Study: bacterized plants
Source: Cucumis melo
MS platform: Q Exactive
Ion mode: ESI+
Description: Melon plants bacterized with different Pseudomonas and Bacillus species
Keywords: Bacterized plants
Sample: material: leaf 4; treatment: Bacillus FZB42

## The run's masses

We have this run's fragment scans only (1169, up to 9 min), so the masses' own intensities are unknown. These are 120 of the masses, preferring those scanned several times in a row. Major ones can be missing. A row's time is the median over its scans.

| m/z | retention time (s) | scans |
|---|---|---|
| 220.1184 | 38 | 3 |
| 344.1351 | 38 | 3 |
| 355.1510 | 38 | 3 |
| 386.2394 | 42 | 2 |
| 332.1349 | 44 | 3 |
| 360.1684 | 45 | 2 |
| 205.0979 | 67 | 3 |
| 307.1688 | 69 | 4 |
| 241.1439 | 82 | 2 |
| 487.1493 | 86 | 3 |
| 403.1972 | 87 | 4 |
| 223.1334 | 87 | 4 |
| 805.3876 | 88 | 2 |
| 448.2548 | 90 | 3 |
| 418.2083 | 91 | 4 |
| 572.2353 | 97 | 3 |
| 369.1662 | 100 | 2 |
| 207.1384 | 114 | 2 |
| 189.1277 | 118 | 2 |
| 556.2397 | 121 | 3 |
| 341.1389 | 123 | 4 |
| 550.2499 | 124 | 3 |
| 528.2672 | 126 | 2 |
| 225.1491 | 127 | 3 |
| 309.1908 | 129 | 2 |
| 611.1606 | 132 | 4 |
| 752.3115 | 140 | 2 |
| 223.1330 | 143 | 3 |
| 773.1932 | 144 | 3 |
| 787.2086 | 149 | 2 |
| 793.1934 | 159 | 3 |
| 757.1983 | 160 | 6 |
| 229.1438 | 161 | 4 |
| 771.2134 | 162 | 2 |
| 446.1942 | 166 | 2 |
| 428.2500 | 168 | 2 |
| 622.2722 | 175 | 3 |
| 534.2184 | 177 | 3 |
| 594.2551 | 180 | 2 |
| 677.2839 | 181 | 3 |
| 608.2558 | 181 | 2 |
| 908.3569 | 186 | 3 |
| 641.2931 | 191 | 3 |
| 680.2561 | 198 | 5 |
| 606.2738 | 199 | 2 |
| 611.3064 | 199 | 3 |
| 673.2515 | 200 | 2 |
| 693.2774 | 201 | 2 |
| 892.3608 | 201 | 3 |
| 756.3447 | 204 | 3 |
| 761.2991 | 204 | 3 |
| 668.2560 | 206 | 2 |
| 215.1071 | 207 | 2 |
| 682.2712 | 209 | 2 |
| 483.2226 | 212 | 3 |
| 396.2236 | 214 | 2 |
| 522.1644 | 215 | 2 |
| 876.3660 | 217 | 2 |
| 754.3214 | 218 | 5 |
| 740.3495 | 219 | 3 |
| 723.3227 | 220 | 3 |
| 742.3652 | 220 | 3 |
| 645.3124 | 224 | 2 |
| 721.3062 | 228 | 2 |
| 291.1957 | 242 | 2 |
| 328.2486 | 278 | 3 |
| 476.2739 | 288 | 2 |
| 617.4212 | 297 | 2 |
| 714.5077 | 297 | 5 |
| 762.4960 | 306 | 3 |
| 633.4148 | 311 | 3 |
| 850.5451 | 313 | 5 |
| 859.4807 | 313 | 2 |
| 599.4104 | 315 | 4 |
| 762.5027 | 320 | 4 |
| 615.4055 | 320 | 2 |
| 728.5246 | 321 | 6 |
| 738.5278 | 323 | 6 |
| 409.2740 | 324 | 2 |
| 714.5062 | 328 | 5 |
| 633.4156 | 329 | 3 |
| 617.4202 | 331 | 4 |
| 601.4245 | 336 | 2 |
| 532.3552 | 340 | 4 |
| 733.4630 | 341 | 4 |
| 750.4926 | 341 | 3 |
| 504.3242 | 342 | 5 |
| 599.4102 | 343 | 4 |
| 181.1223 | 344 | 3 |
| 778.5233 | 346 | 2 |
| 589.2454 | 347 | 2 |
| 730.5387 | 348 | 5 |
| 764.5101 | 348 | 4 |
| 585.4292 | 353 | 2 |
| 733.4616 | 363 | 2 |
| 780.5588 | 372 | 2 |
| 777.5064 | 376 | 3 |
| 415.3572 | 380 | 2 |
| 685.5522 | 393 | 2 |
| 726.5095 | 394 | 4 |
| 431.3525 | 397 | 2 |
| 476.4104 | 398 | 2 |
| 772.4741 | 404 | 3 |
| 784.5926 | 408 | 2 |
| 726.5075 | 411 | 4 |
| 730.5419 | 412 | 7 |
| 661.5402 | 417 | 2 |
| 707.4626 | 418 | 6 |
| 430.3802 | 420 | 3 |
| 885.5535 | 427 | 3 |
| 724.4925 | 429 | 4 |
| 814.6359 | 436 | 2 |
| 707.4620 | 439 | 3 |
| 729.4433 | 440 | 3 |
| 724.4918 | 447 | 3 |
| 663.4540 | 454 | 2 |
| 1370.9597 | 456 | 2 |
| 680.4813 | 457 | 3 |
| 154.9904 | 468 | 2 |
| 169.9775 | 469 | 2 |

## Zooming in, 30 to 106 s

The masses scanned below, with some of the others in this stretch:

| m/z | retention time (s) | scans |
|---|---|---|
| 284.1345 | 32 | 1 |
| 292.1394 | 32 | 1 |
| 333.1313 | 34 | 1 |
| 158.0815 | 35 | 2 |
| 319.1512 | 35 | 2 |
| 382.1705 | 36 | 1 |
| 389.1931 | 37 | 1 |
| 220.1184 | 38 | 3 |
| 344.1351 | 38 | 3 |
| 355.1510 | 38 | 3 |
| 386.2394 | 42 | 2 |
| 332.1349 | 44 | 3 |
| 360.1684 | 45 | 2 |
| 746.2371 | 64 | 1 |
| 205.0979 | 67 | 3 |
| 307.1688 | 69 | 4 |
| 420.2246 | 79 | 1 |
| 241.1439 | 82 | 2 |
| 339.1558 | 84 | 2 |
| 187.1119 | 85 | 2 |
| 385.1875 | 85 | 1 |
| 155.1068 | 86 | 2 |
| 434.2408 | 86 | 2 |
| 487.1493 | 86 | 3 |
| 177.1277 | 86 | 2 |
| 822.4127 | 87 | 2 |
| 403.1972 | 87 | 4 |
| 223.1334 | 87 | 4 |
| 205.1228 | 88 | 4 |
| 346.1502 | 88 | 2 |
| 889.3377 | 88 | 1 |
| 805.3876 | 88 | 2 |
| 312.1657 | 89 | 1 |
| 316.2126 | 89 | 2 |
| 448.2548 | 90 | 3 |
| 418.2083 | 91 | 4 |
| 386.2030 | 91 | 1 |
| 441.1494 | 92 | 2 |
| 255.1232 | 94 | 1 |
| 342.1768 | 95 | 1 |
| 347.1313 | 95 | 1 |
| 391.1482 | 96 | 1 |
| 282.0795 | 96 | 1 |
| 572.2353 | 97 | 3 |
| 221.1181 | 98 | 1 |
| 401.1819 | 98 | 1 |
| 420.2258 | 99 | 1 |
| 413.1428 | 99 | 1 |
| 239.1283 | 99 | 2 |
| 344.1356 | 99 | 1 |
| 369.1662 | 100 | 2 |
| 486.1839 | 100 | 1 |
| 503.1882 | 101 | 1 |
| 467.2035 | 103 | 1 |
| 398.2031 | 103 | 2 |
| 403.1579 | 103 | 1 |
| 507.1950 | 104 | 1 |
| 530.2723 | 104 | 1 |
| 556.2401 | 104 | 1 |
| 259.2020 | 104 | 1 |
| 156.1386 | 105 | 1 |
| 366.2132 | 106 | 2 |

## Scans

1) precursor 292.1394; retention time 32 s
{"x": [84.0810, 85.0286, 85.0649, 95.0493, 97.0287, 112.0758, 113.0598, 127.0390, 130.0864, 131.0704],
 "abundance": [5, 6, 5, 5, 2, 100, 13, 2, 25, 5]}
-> Composition C12H22NO7+; not identified further.
Peak formulas, by exact mass: 84.0810 C5H10N+ | 85.0286 C4H5O2+ | 85.0649 C5H9O+ | 95.0493 C6H7O+ | 112.0758 C6H10NO+ | 113.0598 C6H9O2+ | 130.0864 C6H12NO2+ | 131.0704 C6H11O3+

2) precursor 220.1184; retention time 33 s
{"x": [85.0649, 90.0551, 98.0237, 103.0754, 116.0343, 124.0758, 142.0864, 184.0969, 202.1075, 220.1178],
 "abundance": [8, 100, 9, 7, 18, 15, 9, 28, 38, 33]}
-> Neutral formula C9H17NO5 ([M+H]+); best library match pantothenic acid, SMILES CC(C)(CO)C(O)C(=O)NCCC(=O)O. Class: Organic oxygen compounds / Organooxygen compounds.
Peak formulas, by exact mass: 85.0649 C5H9O+ | 90.0551 C3H8NO2+ | 98.0237 C4H4NO2+ | 103.0754 C5H11O2+ from *C(O)C(C)(C)CO | 116.0343 C4H6NO3+ from *C(=O)NCCC(=O)O | 124.0758 C7H10NO+ | 142.0864 C7H12NO2+ | 184.0969 C9H14NO3+ | 202.1075 C9H16NO4+ | 220.1178 C9H18NO5+ precursor

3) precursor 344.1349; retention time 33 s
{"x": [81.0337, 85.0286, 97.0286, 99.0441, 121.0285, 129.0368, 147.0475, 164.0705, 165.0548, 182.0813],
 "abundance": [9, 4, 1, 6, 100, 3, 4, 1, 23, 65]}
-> Likely formula C15H21NO8 ([M+H]+, ion C15H22NO8+).
Possible structures for C15H21NO8 [M+H]+ (probability): O=C(NCCO)c1ccccc1OC1OC(CO)C(O)C(O)C1O (in silico), p=0.11 | something else, p=0.89
Peak formulas, by exact mass: 81.0337 C5H5O+ | 99.0441 C5H7O2+ | 121.0285 C7H5O2+ | 165.0548 C9H9O3+ | 182.0813 C9H12NO3+

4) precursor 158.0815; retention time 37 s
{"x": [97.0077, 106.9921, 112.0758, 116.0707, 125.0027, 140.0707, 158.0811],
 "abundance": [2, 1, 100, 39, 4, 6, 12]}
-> [M+H]+ of C7H11NO3: N-acetylproline, CC(=O)N1CCCC1C(=O)O. Likely class: Carboxylic acids and derivatives.
Possible structures for C7H11NO3 [M+H]+ (probability): N-acetylproline, CC(=O)N1CCCC1C(=O)O, p=0.92 | something else, p=0.08
Peak formulas, by exact mass: 112.0758 C6H10NO+ | 116.0707 C5H10NO2+ | 140.0707 C7H10NO2+ | 158.0811 C7H12NO3+ precursor

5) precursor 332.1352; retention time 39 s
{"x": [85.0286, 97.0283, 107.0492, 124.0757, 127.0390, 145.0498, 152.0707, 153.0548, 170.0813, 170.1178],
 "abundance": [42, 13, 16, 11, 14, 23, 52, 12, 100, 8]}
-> Composition C14H22NO8+; not identified further. Likely class: Organooxygen compounds.
Peak formulas, by exact mass: 85.0286 C4H5O2+ | 97.0283 C5H5O2+ | 107.0492 C7H7O+ | 127.0390 C6H7O3+ | 145.0498 C6H9O4+ | 152.0707 C8H10NO2+ | 153.0548 C8H9O3+ | 170.0813 C8H12NO3+ | 170.1178 C9H16NO2+

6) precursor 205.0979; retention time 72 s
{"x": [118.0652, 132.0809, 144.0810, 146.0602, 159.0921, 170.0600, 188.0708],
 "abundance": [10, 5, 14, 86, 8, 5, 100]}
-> C11H12N2O2, seen as [M+H]+. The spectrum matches Tryptophan, NC(Cc1c[nH]c2ccccc12)C(=O)O (MSI level 2). Ambiguous: O=C(O)CNCc1c[nH]c2ccccc12 fits too. Belongs to Organoheterocyclic compounds / Indoles and derivatives.
Peak formulas, by exact mass: 118.0652 C8H8N+ | 132.0809 C9H10N+ | 144.0810 C10H10N+ | 146.0602 C9H8NO+ | 159.0921 C10H11N2+ | 170.0600 C11H8NO+ | 188.0708 C11H10NO2+

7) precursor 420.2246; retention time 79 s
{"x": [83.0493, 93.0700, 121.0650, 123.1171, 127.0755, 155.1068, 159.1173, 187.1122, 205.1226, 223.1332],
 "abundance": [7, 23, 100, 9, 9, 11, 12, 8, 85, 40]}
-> Likely formula C19H30O9 ([M+NH4]+, ion C19H34NO9+).
Peak formulas, by exact mass: 83.0493 C5H7O+ | 93.0700 C7H9+ | 121.0650 C8H9O+ | 123.1171 C9H15+ | 127.0755 C7H11O2+ | 155.1068 C9H15O2+ | 159.1173 C12H15+ | 187.1122 C13H15O+ | 205.1226 C13H17O2+ | 223.1332 C13H19O3+

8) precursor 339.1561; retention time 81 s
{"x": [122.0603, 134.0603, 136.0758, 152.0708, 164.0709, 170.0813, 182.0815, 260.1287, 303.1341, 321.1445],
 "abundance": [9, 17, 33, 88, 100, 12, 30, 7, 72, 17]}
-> Composition C16H23N2O6+; not identified further.
Peak formulas, by exact mass: 122.0603 C7H8NO+ | 134.0603 C8H8NO+ | 136.0758 C8H10NO+ | 152.0708 C8H10NO2+ | 164.0709 C9H10NO2+ | 170.0813 C8H12NO3+ | 182.0815 C9H12NO3+ | 260.1287 C15H18NO3+ | 303.1341 C16H19N2O4+ | 321.1445 C16H21N2O5+

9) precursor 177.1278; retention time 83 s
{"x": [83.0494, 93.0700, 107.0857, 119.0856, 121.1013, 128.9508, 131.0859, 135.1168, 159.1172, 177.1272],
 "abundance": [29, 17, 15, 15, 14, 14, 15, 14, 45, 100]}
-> Likely formula C12H16O ([M+H]+, ion C12H17O+).
Peak formulas, by exact mass: 83.0494 C5H7O+ | 93.0700 C7H9+ | 107.0857 C8H11+ | 119.0856 C9H11+ | 121.1013 C9H13+ | 131.0859 C10H11+ | 135.1168 C10H15+ | 159.1172 C12H15+ | 177.1272 C12H17O+ precursor

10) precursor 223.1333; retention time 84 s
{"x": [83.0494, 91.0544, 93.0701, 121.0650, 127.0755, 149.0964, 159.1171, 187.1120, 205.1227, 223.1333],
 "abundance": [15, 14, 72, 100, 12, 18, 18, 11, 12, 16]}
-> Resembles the [M+H-H2O]+ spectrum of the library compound (CC(=O)CCCCC(=O)CCCCC(=O)O, m/z 211.1329); the precursor differs by +C. Ion formula C13H19O3+. Treat the relationship as a lead only.
Peak formulas, by exact mass: 83.0494 C5H7O+ | 91.0544 C7H7+ | 93.0701 C7H9+ | 121.0650 C8H9O+ | 127.0755 C7H11O2+ | 159.1171 C12H15+ | 187.1120 C13H15O+ | 205.1227 C13H17O2+ | 223.1333 C13H19O3+ precursor

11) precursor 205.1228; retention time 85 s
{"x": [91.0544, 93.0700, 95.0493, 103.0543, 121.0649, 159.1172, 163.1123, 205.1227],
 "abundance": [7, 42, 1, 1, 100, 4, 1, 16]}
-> Composition C13H17O2+; not identified further.
Peak formulas, by exact mass: 91.0544 C7H7+ | 93.0700 C7H9+ | 121.0649 C8H9O+ | 159.1172 C12H15+ | 205.1227 C13H17O2+ precursor

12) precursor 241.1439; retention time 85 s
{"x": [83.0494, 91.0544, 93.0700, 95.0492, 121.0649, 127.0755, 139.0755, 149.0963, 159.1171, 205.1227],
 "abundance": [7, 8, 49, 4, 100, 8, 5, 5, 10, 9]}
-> Composition C13H21O4+; not identified further.
Peak formulas, by exact mass: 83.0494 C5H7O+ | 91.0544 C7H7+ | 93.0700 C7H9+ | 95.0492 C6H7O+ | 121.0649 C8H9O+ | 127.0755 C7H11O2+ | 139.0755 C8H11O2+ | 149.0963 C10H13O+ | 159.1171 C12H15+ | 205.1227 C13H17O2+

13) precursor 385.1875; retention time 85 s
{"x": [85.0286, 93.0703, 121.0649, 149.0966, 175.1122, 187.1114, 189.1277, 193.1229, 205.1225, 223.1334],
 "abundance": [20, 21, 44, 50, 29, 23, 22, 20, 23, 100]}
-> Ion formula probably C19H29O8+.
Peak formulas, by exact mass: 85.0286 C4H5O2+ | 93.0703 C7H9+ | 121.0649 C8H9O+ | 149.0966 C10H13O+ | 175.1122 C12H15O+ | 187.1114 C13H15O+ | 189.1277 C13H17O+ | 193.1229 C12H17O2+ | 205.1225 C13H17O2+ | 223.1334 C13H19O3+

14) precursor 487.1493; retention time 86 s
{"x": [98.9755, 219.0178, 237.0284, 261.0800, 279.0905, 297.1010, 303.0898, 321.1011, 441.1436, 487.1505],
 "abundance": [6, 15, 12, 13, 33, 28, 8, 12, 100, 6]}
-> Precursor loses CH2O2 to 441.1436. Candidate ion formulas, none certain: C18H33O11P2+, score 0.24.

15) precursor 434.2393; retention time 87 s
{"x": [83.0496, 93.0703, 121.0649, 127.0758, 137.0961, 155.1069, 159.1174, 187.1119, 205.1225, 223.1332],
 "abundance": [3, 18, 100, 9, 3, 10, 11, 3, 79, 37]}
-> Candidate ion formulas, none certain: C20H36NO9+, score 0.88; C21H40NO4S2+, score 0.09. If right, neutral C20H32O9, [M+NH4]+. Assuming C20H36NO9+: assigned product ions: 223.1332 C13H19O3+, 205.1225 C13H17O2+, 159.1174 C12H15+, 155.1069 C9H15O2+, 127.0758 C7H11O2+, 121.0649 C8H9O+, 93.0703 C7H9+.

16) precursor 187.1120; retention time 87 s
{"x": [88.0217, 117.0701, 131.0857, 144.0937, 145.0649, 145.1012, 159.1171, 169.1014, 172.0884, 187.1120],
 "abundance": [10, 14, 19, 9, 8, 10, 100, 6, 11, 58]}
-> Composition C13H15O+; not identified further.
Peak formulas, by exact mass: 117.0701 C9H9+ | 131.0857 C10H11+ | 145.0649 C10H9O+ | 145.1012 C11H13+ | 159.1171 C12H15+ | 169.1014 C13H13+ | 172.0884 C12H12O+• | 187.1120 C13H15O+ precursor

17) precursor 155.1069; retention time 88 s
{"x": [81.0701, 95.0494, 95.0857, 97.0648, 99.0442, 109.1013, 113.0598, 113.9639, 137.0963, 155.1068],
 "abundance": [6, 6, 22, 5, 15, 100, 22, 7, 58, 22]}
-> Likely formula C9H14O2 ([M+H]+, ion C9H15O2+).
Possible structures for C9H14O2 [M+H]+ (probability): 2-nonen-4-olide, CCCCCC1C=CC(=O)O1, p=0.43 | 2-butan-2-yl-2,3-dihydropyran-6-one, CCC(C)C1CC=CC(=O)O1, p=0.05 | 2-butyl-3-methyl-2H-furan-5-one, CCCCC1OC(=O)C=C1C, p=0.03 | something else, p=0.49
Peak formulas, by exact mass: 81.0701 C6H9+ | 95.0494 C6H7O+ | 95.0857 C7H11+ | 97.0648 C6H9O+ | 99.0442 C5H7O2+ | 109.1013 C8H13+ | 113.0598 C6H9O2+ | 137.0963 C9H13O+ | 155.1068 C9H15O2+ precursor

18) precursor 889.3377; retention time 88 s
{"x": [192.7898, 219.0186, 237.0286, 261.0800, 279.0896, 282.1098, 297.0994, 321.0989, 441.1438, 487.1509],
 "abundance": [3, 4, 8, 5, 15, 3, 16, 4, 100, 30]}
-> Ion formula probably C40H57O22+. Another ion of the same compound would help confirm this.
Peak formulas, by exact mass: 441.1438 C13H29O16+

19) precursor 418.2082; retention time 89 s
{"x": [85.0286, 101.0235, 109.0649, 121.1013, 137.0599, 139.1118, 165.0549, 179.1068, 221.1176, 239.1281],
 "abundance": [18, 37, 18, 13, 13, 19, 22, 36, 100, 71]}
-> Ion formula probably C19H32NO9+.
Peak formulas, by exact mass: 85.0286 C4H5O2+ | 101.0235 C4H5O3+ | 109.0649 C7H9O+ | 121.1013 C9H13+ | 137.0599 C8H9O2+ | 139.1118 C9H15O+ | 165.0549 C9H9O3+ | 179.1068 C11H15O2+ | 221.1176 C13H17O3+ | 239.1281 C13H19O4+

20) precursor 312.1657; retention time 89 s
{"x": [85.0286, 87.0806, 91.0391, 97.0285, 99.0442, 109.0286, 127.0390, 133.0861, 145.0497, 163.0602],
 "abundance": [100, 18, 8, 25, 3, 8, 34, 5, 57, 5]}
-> Likely formula C12H22O8 ([M+NH4]+, ion C12H26NO8+).
Peak formulas, by exact mass: 85.0286 C4H5O2+ | 87.0806 C5H11O+ | 91.0391 C3H7O3+ | 97.0285 C5H5O2+ | 109.0286 C6H5O2+ | 127.0390 C6H7O3+ | 133.0861 C6H13O3+ | 145.0497 C6H9O4+ | 163.0602 C6H11O5+

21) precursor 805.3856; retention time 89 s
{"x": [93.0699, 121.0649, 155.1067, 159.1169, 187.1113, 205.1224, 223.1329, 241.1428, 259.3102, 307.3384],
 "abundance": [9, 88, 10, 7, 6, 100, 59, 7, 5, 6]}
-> Ion formula probably C38H61O18+.
Peak formulas, by exact mass: 93.0699 C7H9+ | 121.0649 C8H9O+ | 155.1067 C9H15O2+ | 159.1169 C12H15+ | 187.1113 C13H15O+ | 205.1224 C13H17O2+ | 223.1329 C13H19O3+ | 241.1428 C13H21O4+

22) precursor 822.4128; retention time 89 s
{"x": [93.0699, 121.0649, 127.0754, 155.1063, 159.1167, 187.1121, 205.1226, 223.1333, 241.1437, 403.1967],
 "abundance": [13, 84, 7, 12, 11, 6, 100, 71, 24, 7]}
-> Ion formula probably C38H64NO18+. Another ion of the same compound would help confirm this.
Peak formulas, by exact mass: 93.0699 C7H9+ | 121.0649 C8H9O+ | 127.0754 C7H11O2+ | 155.1063 C9H15O2+ | 159.1167 C12H15+ | 187.1121 C13H15O+ | 205.1226 C13H17O2+ | 223.1333 C13H19O3+ | 241.1437 C13H21O4+ | 403.1967 C19H31O9+

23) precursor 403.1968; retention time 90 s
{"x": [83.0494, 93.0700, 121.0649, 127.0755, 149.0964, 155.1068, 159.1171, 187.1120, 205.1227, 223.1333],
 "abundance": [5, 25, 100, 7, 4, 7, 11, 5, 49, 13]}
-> Likely formula C19H30O9 ([M+H]+, ion C19H31O9+).
Peak formulas, by exact mass: 83.0494 C5H7O+ | 93.0700 C7H9+ | 121.0649 C8H9O+ | 127.0755 C7H11O2+ | 149.0964 C10H13O+ | 155.1068 C9H15O2+ | 159.1171 C12H15+ | 187.1120 C13H15O+ | 205.1227 C13H17O2+ | 223.1333 C13H19O3+

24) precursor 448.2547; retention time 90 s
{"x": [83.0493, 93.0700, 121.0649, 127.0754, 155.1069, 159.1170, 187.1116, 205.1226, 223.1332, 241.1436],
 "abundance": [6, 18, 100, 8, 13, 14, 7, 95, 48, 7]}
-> Ion formula probably C21H38NO9+.
Peak formulas, by exact mass: 83.0493 C5H7O+ | 93.0700 C7H9+ | 121.0649 C8H9O+ | 127.0754 C7H11O2+ | 155.1069 C9H15O2+ | 159.1170 C12H15+ | 187.1116 C13H15O+ | 205.1226 C13H17O2+ | 223.1332 C13H19O3+ | 241.1436 C13H21O4+

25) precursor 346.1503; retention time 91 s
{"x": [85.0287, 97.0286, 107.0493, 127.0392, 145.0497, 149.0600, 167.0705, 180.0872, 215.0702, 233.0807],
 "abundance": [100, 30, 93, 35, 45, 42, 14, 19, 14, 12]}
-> Tentatively O=C(O)CCc1ccc(OC2OC(CO)C(O)C(O)C2O)cc1 or a related isomer (C15H20O8, [M+NH4]+). Likely class: Organooxygen compounds.
Peak formulas, by exact mass: 85.0287 C4H5O2+ | 97.0286 C5H5O2+ | 107.0493 C7H7O+ | 127.0392 C6H7O3+ | 145.0497 C6H9O4+ | 149.0600 C9H9O2+ | 167.0705 C9H11O3+ | 180.0872 C6H14NO5+ | 215.0702 C13H11O3+ | 233.0807 C13H13O4+

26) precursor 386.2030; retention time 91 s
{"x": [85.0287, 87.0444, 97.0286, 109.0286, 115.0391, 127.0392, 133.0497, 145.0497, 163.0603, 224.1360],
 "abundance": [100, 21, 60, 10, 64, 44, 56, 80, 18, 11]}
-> Likely formula C15H28O10 ([M+NH4]+, ion C15H32NO10+).
Possible structures for C15H28O10 [M+NH4]+ (probability): CCCCOC1OC(COC2OCC(O)C(O)C2O)C(O)C(O)C1O (in silico), p=0.07 | CCC(C)OC1OC(COC2OCC(O)C(O)C2O)C(O)C(O)C1O (in silico), p=0.05 | CC(C)COC1OC(COC2OCC(O)C(O)C2O)C(O)C(O)C1O (in silico), p=0.04 | something else, p=0.84
Peak formulas, by exact mass: 85.0287 C4H5O2+ | 87.0444 C4H7O2+ | 97.0286 C5H5O2+ | 109.0286 C6H5O2+ | 115.0391 C5H7O3+ | 127.0392 C6H7O3+ | 133.0497 C5H9O4+ | 145.0497 C6H9O4+ | 163.0603 C6H11O5+

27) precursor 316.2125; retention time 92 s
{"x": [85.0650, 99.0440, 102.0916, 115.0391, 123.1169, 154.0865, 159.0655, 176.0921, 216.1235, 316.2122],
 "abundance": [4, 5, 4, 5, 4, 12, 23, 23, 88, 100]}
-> Tentatively COC(=O)CCC(=O)OCCN1C(C)(C)CC(O)CC1(C)C (C16H29NO5, [M+H]+).
Possible structures for C16H29NO5 [M+H]+ (probability): COC(=O)CCC(=O)OCCN1C(C)(C)CC(O)CC1(C)C, p=0.66 | C=C(CC(=O)OC)OOCCN1C(C)(C)CC(O)CC1(C)C, p=0.06 | COC(=O)CCC(=O)OCCN1C(C)(C)CCC(O)C1(C)C, p=0.03 | something else, p=0.25
Peak formulas, by exact mass: 85.0650 C5H9O+ | 99.0440 C5H7O2+ | 102.0916 C5H12NO+ | 115.0391 C5H7O3+ | 123.1169 C9H15+ | 154.0865 C8H12NO2+ | 159.0655 C7H11O4+ | 176.0921 C7H14NO4+ | 216.1235 C10H18NO4+ | 316.2122 C16H30NO5+ precursor

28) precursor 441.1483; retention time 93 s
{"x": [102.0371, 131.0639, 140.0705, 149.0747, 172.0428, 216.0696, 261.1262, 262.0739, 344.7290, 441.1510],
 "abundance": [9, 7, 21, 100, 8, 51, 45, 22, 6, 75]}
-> Candidate ion formulas, none certain: C23H25N2O5S+, score 0.73. If right, neutral C23H24N2O5S, [M+H]+. Assuming C23H25N2O5S+: fragment formulas: 216.0696 C9H14NO3S+, 172.0428 C7H10NO2S+, 149.0747 C5H13N2OS+, 140.0705 C7H10NO2+, 131.0639 C5H11N2S+, 102.0371 C4H8NS+.

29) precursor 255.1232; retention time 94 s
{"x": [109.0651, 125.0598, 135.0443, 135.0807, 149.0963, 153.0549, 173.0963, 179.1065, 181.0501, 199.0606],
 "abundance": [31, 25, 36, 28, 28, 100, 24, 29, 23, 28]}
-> Likely formula C13H18O5 ([M+H]+, ion C13H19O5+).
Peak formulas, by exact mass: 109.0651 C7H9O+ | 125.0598 C7H9O2+ | 135.0443 C8H7O2+ | 135.0807 C9H11O+ | 149.0963 C10H13O+ | 153.0549 C8H9O3+ | 173.0963 C12H13O+ | 179.1065 C11H15O2+ | 181.0501 C9H9O4+ | 199.0606 C9H11O5+

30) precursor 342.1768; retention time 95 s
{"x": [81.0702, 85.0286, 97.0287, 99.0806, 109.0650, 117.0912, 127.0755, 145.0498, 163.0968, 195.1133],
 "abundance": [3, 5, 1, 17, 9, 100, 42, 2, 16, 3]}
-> Likely formula C13H24O9 ([M+NH4]+, ion C13H28NO9+). Likely class: Fatty Acyls.
Peak formulas, by exact mass: 85.0286 C4H5O2+ | 99.0806 C6H11O+ | 109.0650 C7H9O+ | 117.0912 C6H13O2+ | 127.0755 C7H11O2+ | 163.0968 C7H15O4+

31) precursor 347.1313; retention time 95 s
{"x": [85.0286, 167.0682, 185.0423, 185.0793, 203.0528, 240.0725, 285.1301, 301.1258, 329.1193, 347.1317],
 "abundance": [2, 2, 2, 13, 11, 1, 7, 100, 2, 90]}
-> Appears at about the same time as scan 30, and the two masses fit one molecule, C13H24O9, as [M+NH4]+ there and [M+Na]+ here. The ion is then C13H24NaO9+.
Possible structures for C13H24O9 [M+Na]+ (probability): O=C(O)C(O)CCCCCOC1OC(CO)C(O)C(O)C1O (in silico), p=0.11 | something else, p=0.89
Peak formulas, by exact mass: 185.0793 C7H14NaO4+ | 203.0528 C6H12NaO6+ | 285.1301 C12H22NaO6+ | 301.1258 C12H22NaO7+ | 347.1317 C13H24NaO9+ precursor

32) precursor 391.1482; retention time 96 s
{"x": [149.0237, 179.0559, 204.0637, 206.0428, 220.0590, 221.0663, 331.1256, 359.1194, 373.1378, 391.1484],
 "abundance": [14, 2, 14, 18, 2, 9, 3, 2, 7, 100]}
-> Precursor loses H2O to 373.1378.

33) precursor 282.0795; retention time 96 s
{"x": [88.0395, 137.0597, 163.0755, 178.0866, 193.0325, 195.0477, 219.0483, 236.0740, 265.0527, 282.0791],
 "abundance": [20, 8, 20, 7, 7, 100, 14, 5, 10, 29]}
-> Ion formula probably C13H16NO4S+.
Peak formulas, by exact mass: 88.0395 C3H6NO2+ | 137.0597 C8H9O2+ | 163.0755 C10H11O2+ | 178.0866 C10H12NO2+ | 193.0325 C10H9O2S+ | 195.0477 C10H11O2S+ | 219.0483 C12H11O2S+ | 236.0740 C12H14NO2S+ | 265.0527 C13H13O4S+ | 282.0791 C13H16NO4S+ precursor

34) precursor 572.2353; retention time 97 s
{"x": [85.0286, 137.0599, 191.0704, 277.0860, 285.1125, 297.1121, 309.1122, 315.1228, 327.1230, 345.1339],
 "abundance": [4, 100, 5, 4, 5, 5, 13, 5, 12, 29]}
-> Likely formula C26H34O13 ([M+NH4]+, ion C26H38NO13+).
Possible structures for C26H34O13 [M+NH4]+ (probability): COc1cc(C2OCC(O)(Cc3ccc(OC4OC(CO)C(O)C(O)C4O)c(OC)c3)C2(O)CO)ccc1O, p=0.06 | COc1cc(CC2(O)COC(c3ccc(OC4OC(CO)C(O)C(O)C4O)c(OC)c3)C2(O)CO)ccc1O, p=0.04 | something else, p=0.90
Peak formulas, by exact mass: 85.0286 C4H5O2+ | 137.0599 C8H9O2+ | 191.0704 C11H11O3+ | 285.1125 C17H17O4+ | 297.1121 C18H17O4+ | 309.1122 C19H17O4+ | 315.1228 C18H19O5+ | 345.1339 C19H21O6+

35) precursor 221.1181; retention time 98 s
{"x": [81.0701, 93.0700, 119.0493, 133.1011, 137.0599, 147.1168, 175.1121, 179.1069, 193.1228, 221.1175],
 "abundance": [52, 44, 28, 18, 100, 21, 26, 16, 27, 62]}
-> Composition C13H17O3+; not identified further.
Peak formulas, by exact mass: 81.0701 C6H9+ | 93.0700 C7H9+ | 119.0493 C8H7O+ | 133.1011 C10H13+ | 137.0599 C8H9O2+ | 147.1168 C11H15+ | 175.1121 C12H15O+ | 179.1069 C11H15O2+ | 193.1228 C12H17O2+ | 221.1175 C13H17O3+ precursor

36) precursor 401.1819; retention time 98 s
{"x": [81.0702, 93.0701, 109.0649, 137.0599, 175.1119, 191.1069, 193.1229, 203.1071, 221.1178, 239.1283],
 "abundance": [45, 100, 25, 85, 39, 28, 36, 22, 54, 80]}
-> Likely formula C19H28O9 ([M+H]+, ion C19H29O9+).
Peak formulas, by exact mass: 81.0702 C6H9+ | 93.0701 C7H9+ | 109.0649 C7H9O+ | 137.0599 C8H9O2+ | 175.1119 C12H15O+ | 191.1069 C12H15O2+ | 193.1229 C12H17O2+ | 203.1071 C13H15O2+ | 221.1178 C13H17O3+ | 239.1283 C13H19O4+

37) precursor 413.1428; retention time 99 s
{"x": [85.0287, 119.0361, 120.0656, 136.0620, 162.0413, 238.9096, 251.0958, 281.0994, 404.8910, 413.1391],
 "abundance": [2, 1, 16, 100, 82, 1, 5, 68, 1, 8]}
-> C15H20N6O8, seen as [M+H]+. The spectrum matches N6-Threonylcarbamoyladenosine, CC(O)C(NC(=O)Nc1ncnc2c1ncn2C1OC(CO)C(O)C1O)C(=O)O (MSI level 2). Compound class: Nucleosides, nucleotides, and analogues > Purine nucleosides.
Peak formulas, by exact mass: 85.0287 C4H5O2+ | 119.0361 C5H3N4+ | 120.0656 C4H10NO3+ from *NC(C(=O)O)C(C)O | 136.0620 C5H6N5+ protonated adenine | 162.0413 C6H4N5O+ | 281.0994 C10H13N6O4+ from *n1cnc2c(NC(=O)NC(C(=O)O)C(C)O)ncnc21 | 413.1391 C15H21N6O8+ precursor

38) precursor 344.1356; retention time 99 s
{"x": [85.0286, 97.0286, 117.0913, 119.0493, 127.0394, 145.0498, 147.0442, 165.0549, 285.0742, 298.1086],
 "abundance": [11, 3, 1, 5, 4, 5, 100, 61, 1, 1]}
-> Likely formula C15H18O8 ([M+NH4]+, ion C15H22NO8+). Likely class: Organooxygen compounds.
Peak formulas, by exact mass: 85.0286 C4H5O2+ | 119.0493 C8H7O+ | 145.0498 C6H9O4+ | 147.0442 C9H7O2+ | 165.0549 C9H9O3+

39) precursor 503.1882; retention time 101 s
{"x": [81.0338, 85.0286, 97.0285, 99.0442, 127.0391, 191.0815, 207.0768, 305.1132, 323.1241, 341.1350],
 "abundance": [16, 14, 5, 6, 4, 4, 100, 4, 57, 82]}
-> Likely formula C21H30N2O12 ([M+H]+, ion C21H31N2O12+).
Peak formulas, by exact mass: 81.0338 C5H5O+ | 85.0286 C4H5O2+ | 97.0285 C5H5O2+ | 99.0442 C5H7O2+ | 127.0391 C6H7O3+ | 191.0815 C10H11N2O2+ | 207.0768 C10H11N2O3+ | 323.1241 C15H19N2O6+ | 341.1350 C15H21N2O7+

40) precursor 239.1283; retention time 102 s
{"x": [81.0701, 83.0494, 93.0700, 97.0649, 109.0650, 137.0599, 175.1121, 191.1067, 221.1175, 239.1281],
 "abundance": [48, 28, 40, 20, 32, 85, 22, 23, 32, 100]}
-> Composition C13H19O4+; not identified further.
Peak formulas, by exact mass: 81.0701 C6H9+ | 83.0494 C5H7O+ | 93.0700 C7H9+ | 97.0649 C6H9O+ | 109.0650 C7H9O+ | 137.0599 C8H9O2+ | 175.1121 C12H15O+ | 191.1067 C12H15O2+ | 221.1175 C13H17O3+ | 239.1281 C13H19O4+ precursor

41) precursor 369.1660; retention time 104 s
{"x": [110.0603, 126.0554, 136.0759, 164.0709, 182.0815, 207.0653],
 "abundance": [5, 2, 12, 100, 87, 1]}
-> Ion formula probably C17H25N2O7+. Another ion of the same compound would help confirm this.
Peak formulas, by exact mass: 110.0603 C6H8NO+ | 136.0759 C8H10NO+ | 164.0709 C9H10NO2+ | 182.0815 C9H12NO3+

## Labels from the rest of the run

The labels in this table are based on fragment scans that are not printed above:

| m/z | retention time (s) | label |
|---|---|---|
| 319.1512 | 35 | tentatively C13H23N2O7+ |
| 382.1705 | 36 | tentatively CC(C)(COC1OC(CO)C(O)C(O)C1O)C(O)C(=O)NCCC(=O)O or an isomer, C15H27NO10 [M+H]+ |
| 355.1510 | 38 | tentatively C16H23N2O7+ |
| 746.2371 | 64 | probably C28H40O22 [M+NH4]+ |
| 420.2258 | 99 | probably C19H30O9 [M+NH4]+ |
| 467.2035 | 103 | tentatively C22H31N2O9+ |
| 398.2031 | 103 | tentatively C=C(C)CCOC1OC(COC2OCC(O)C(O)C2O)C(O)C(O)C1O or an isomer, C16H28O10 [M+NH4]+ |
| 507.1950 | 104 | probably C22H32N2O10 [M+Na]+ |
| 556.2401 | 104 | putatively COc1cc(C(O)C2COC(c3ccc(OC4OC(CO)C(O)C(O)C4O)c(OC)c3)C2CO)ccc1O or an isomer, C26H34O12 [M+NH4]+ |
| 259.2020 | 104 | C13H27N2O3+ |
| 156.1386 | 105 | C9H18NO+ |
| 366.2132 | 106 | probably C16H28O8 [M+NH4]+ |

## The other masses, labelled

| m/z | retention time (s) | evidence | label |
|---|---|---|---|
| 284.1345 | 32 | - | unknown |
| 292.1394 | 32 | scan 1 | C12H22NO7+ |
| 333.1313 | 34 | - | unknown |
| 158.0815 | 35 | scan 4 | N-acetylproline, C7H11NO3 [M+H]+ |
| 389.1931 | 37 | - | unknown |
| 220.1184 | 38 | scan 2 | putatively pantothenic acid, C9H17NO5 [M+H]+ |
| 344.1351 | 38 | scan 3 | probably C15H21NO8 [M+H]+ |
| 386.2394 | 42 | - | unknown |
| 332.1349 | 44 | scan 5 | C14H22NO8+ |
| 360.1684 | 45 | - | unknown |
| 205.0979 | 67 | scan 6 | putatively Tryptophan or an isomer, C11H12N2O2 [M+H]+ |
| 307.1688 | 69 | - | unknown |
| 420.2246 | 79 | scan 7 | probably C19H30O9 [M+NH4]+ |
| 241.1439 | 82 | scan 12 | C13H21O4+ |
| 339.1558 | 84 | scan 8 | C16H23N2O6+ |
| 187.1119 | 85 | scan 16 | C13H15O+ |
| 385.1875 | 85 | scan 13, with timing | probably [M+H-H2O]+ of the molecule that gives 403.1972 (C19H30O9) |
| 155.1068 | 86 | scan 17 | probably C9H14O2 [M+H]+ |
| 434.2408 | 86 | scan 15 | unknown |
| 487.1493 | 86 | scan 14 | unknown |
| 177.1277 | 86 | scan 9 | probably C12H16O [M+H]+ |
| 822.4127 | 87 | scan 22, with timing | probably [2M+NH4]+ of the molecule that gives 403.1972 (C19H30O9) |
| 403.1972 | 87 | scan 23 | probably C19H30O9 [M+H]+ |
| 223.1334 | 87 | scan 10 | C13H19O3+ |
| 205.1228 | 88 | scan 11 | C13H17O2+ |
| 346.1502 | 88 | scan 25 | tentatively O=C(O)CCc1ccc(OC2OC(CO)C(O)C(O)C2O)cc1 or an isomer, C15H20O8 [M+NH4]+ |
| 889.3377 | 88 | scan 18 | tentatively C40H57O22+ |
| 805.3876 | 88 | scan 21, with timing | probably [2M+H]+ of the molecule that gives 403.1972 (C19H30O9) |
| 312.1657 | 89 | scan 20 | probably C12H22O8 [M+NH4]+ |
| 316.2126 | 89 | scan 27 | tentatively COC(=O)CCC(=O)OCCN1C(C)(C)CC(O)CC1(C)C, C16H29NO5 [M+H]+, usually a lab contaminant |
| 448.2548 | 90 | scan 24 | tentatively C21H38NO9+ |
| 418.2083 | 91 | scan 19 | tentatively C19H32NO9+ |
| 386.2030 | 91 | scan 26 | probably C15H28O10 [M+NH4]+ |
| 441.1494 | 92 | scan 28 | unknown |
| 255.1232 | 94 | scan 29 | probably C13H18O5 [M+H]+ |
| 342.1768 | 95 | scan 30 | probably C13H24O9 [M+NH4]+ |
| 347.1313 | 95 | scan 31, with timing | probably [M+Na]+ of the molecule that gives 342.1768 (C13H24O9) |
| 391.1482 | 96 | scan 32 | unknown |
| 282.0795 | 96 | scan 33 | tentatively C13H16NO4S+ |
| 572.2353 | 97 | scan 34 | probably C26H34O13 [M+NH4]+ |
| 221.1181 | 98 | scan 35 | C13H17O3+ |
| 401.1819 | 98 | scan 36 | probably C19H28O9 [M+H]+ |
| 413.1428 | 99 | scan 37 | putatively N6-Threonylcarbamoyladenosine, C15H20N6O8 [M+H]+ |
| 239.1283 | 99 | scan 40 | C13H19O4+ |
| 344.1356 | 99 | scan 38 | probably C15H18O8 [M+NH4]+ |
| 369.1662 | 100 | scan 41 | tentatively C17H25N2O7+ |
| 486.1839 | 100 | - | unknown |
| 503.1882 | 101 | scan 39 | probably C21H30N2O12 [M+H]+ |
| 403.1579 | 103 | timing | probably [M+Na]+ of the molecule that gives 398.2031 (tentatively C=C(C)CCOC1OC(COC2OCC(O)C(O)C2O)C(O)C(O)C1O or an isomer) |
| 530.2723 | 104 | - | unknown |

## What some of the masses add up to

- At 87 s, 4 masses probably come from one molecule, C19H30O9: 403.1972 [M+H]+, 385.1875 [M+H-H2O]+, 805.3876 [2M+H]+ and 822.4127 [2M+NH4]+.
- At 95 s, 2 masses probably come from one molecule, C13H24O9: 342.1768 [M+NH4]+ and 347.1313 [M+Na]+.
- At 103 s, 2 masses probably come from one molecule, tentatively C=C(C)CCOC1OC(COC2OCC(O)C(O)C2O)C(O)C(O)C1O or an isomer (C16H28O10): 398.2031 [M+NH4]+ and 403.1579 [M+Na]+.